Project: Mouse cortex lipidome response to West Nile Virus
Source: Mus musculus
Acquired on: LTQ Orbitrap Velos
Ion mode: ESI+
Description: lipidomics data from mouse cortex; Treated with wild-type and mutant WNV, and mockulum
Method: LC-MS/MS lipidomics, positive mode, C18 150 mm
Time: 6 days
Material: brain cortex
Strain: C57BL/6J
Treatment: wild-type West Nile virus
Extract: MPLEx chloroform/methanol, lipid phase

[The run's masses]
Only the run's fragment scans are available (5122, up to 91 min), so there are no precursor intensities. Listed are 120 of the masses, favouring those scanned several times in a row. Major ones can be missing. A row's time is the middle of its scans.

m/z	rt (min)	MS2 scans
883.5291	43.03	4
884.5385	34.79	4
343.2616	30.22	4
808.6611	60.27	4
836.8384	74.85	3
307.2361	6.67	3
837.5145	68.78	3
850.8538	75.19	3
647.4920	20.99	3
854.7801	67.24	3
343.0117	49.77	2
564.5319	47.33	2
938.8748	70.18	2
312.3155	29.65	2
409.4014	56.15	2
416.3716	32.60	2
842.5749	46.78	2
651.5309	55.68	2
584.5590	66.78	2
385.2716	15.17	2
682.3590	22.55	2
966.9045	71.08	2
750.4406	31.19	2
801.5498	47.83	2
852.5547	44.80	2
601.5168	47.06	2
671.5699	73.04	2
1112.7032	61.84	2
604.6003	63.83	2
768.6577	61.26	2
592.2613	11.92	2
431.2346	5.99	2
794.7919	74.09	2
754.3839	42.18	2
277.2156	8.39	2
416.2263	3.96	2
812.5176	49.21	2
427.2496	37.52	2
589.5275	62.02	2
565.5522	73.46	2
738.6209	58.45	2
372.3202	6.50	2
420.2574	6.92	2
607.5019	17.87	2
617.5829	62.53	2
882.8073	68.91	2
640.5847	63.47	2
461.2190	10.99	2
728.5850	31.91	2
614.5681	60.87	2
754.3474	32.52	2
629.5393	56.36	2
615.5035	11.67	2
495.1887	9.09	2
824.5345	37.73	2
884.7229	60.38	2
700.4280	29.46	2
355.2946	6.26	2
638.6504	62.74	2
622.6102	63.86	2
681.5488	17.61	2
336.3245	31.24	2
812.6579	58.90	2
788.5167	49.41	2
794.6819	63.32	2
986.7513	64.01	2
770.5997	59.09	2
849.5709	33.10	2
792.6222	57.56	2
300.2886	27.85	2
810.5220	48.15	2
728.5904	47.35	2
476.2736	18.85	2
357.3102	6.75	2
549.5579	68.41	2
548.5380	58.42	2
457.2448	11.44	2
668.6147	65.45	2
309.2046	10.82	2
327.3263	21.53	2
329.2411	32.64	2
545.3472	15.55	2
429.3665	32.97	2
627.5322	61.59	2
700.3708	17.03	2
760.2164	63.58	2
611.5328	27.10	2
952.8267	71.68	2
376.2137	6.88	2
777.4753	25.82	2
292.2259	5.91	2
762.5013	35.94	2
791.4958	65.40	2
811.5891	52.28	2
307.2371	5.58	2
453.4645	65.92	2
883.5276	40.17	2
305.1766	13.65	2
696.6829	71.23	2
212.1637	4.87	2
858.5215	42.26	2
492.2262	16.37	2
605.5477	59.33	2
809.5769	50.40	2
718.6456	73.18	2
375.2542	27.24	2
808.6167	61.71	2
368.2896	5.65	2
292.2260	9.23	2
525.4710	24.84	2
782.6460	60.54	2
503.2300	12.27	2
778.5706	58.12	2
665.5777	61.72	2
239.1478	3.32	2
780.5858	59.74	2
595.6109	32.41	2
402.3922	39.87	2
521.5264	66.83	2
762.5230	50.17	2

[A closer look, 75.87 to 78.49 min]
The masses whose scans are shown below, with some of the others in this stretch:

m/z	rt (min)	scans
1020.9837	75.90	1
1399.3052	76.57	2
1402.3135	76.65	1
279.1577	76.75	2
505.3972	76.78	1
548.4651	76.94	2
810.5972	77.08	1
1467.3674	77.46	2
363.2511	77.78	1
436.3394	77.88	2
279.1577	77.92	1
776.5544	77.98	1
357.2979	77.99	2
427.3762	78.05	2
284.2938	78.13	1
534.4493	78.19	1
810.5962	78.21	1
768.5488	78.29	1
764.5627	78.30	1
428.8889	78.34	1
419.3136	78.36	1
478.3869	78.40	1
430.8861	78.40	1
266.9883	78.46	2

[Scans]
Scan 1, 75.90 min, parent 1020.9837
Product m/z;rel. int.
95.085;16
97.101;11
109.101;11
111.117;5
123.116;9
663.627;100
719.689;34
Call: Level 3: TG 62:0 | C65H126O6 | [M+NH4]+.
Fragment ions:
- 719.689 C47H91O4+
- 663.627 C43H83O4+
- 123.116 C9H15+
- 111.117 C8H15+
- 109.101 C8H13+
- 97.101 C7H13+
- 95.085 C7H11+

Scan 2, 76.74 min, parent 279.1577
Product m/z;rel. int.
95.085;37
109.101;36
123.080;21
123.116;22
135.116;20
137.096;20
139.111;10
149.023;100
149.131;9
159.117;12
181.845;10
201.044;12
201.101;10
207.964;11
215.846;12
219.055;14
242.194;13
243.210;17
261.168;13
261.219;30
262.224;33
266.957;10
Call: Likely formula C16H22O4 ([M+H]+, ion C16H23O4+). Class: Benzene and substituted derivatives.
Fragment ions:
- 159.117 C12H15+
- 149.023 C8H5O3+
- 139.111 C9H15O+
- 137.096 C9H13O+
- 135.116 C10H15+
- 123.116 C9H15+
- 123.080 C8H11O+
- 109.101 C8H13+
- 95.085 C7H11+

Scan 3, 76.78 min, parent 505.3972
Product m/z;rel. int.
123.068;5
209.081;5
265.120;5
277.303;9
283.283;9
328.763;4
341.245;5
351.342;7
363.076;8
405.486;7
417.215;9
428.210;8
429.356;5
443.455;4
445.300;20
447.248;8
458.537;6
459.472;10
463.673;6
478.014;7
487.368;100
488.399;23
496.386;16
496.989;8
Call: Tentative composition C30H53N2O4+. This scan alone may not settle the call.

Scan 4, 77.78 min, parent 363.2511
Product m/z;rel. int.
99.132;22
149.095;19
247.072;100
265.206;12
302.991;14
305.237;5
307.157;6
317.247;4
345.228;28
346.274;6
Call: Tentative composition C22H35O4+. Much of the strong signal is not assigned to this ion.

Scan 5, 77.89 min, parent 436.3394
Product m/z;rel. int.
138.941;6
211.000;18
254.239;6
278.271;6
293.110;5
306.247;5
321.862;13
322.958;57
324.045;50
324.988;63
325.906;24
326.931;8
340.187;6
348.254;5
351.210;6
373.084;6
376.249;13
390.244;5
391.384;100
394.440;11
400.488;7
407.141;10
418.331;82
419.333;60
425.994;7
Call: Tentative composition C26H46NO4+. Much of the strong signal is not assigned to this ion.

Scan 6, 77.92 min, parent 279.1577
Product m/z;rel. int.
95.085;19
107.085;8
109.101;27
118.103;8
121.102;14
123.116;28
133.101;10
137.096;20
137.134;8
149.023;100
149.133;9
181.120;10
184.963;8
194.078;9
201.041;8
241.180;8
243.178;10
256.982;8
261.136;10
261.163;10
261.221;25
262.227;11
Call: Likely formula C16H22O4 ([M+H]+, ion C16H23O4+). Class: Benzene and substituted derivatives. This scan alone may not settle the call.
Structure candidates for C16H22O4 [M+H]+, most likely first:
- Dibutyl phthalate, CCCCOC(=O)c1ccccc1C(=O)OCCCC: 0.08
- Diisobutyl phthalate, CC(C)COC(=O)c1ccccc1C(=O)OCC(C)C: 0.03
- other: 0.89
Fragment ions:
- 149.023 C8H5O3+
- 137.096 C9H13O+
- 133.101 C10H13+
- 123.116 C9H15+
- 121.102 C9H13+
- 109.101 C8H13+
- 107.085 C8H11+
- 95.085 C7H11+

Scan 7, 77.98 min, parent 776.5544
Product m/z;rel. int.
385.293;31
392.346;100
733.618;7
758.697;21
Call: Tentative composition C45H79NO7P+. This scan alone may not settle the call.

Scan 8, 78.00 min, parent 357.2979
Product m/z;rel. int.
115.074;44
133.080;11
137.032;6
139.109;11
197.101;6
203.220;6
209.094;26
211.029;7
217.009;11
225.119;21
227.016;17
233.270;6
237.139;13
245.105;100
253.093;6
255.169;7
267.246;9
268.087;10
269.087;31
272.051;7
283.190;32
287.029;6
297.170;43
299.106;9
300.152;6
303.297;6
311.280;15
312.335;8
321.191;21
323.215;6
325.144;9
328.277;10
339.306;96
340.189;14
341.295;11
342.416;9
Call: Tentative composition C21H41O4+. This scan alone may not settle the call. Much of the strong signal is not assigned to this ion.

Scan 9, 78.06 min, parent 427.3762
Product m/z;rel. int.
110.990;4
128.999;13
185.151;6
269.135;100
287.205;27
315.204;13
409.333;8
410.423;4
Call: The ion is C26H51O4+. This scan alone may not settle the call. Much of the strong signal is not assigned to this ion.

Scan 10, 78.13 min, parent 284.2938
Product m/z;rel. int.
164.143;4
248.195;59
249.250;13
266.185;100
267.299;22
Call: Tentative composition C18H38NO+. Much of the strong signal is not assigned to this ion.

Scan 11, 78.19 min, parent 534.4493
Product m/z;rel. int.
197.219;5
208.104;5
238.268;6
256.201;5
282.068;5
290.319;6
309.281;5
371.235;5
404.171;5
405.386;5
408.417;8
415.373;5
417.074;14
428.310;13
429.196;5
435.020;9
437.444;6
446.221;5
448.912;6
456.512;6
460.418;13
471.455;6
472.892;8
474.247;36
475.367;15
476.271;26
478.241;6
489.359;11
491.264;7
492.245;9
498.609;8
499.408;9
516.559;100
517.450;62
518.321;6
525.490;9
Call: Tentative composition C33H60NO4+.

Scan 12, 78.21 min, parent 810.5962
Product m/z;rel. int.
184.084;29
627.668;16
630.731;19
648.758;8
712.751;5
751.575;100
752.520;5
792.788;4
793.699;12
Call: Tentative composition C46H85NO8P+. Much of the strong signal is not assigned to this ion.

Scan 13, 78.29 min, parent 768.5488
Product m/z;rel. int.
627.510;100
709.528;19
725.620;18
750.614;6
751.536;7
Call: Tentative composition C43H79NO8P+. This scan alone may not settle the call.
Fragment ions:
- 627.510 C37H72O5P+

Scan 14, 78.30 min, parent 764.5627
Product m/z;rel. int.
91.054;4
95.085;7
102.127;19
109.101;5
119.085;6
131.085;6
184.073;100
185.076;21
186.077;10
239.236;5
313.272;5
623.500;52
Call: Low-mass fragments fit 131.085 C10H11+, 119.085 C9H11+, 102.127 C6H16N+, 95.085 C7H11+.

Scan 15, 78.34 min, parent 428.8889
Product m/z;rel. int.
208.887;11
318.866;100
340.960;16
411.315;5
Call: Likely inorganic or metal-containing ion.

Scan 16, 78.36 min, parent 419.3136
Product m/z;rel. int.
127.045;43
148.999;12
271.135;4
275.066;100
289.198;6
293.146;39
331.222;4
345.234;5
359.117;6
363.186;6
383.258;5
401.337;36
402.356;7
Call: The ion is C26H43O4+. This scan alone may not settle the call. Much of the strong signal is not assigned to this ion.

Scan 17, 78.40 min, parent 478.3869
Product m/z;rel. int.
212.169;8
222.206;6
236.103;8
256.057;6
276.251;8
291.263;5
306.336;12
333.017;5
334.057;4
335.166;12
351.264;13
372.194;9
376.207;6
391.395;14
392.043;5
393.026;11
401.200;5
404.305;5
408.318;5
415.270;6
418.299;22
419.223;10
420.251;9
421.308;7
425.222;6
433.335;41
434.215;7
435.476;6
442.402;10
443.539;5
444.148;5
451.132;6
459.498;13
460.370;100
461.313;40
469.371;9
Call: Tentative composition C29H52NO4+.

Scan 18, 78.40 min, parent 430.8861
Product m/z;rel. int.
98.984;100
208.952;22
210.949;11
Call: Likely inorganic or metal-containing ion.

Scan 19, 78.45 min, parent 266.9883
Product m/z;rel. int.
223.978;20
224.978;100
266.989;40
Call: Likely inorganic or metal-containing ion.

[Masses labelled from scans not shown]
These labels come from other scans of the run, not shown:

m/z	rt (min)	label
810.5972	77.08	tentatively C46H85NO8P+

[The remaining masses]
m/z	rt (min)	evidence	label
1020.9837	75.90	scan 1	TG 62:0, C65H126O6 [M+NH4]+
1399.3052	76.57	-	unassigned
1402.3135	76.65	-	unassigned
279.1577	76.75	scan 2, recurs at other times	probably C16H22O4 [M+H]+ (perhaps background, or a peak's tail)
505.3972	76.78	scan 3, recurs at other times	tentatively C30H53N2O4+ (perhaps background, or a peak's tail)
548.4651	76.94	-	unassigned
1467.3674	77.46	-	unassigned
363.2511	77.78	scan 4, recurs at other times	tentatively C22H35O4+ (the spectrum may be mixed) (perhaps background, or a peak's tail)
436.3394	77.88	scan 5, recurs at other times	tentatively C26H46NO4+ (the spectrum may be mixed) (perhaps background, or a peak's tail)
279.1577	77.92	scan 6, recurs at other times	probably C16H22O4 [M+H]+ (perhaps background, or a peak's tail)
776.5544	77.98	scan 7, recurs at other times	tentatively C45H79NO7P+ (perhaps background, or a peak's tail)
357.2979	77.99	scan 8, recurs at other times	tentatively C21H41O4+ (the spectrum may be mixed) (perhaps background, or a peak's tail)
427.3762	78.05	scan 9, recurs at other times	probably C26H51O4+ (the spectrum may be mixed) (perhaps background, or a peak's tail)
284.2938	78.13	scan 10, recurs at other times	tentatively C18H38NO+ (the spectrum may be mixed) (perhaps background, or a peak's tail)
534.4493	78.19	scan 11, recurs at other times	tentatively C33H60NO4+ (perhaps background, or a peak's tail)
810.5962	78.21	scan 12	tentatively C46H85NO8P+ (the spectrum may be mixed)
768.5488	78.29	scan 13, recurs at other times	tentatively C43H79NO8P+ (perhaps background, or a peak's tail)
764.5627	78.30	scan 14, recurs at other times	unassigned (perhaps background, or a peak's tail)
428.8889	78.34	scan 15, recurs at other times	probably an inorganic or metal-containing ion (perhaps background, or a peak's tail)
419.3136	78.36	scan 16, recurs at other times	probably C26H43O4+ (the spectrum may be mixed) (perhaps background, or a peak's tail)
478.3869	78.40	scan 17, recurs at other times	tentatively C29H52NO4+ (perhaps background, or a peak's tail)
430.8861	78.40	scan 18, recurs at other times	probably an inorganic or metal-containing ion (perhaps background, or a peak's tail)
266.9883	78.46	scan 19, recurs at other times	probably an inorganic or metal-containing ion (perhaps background, or a peak's tail)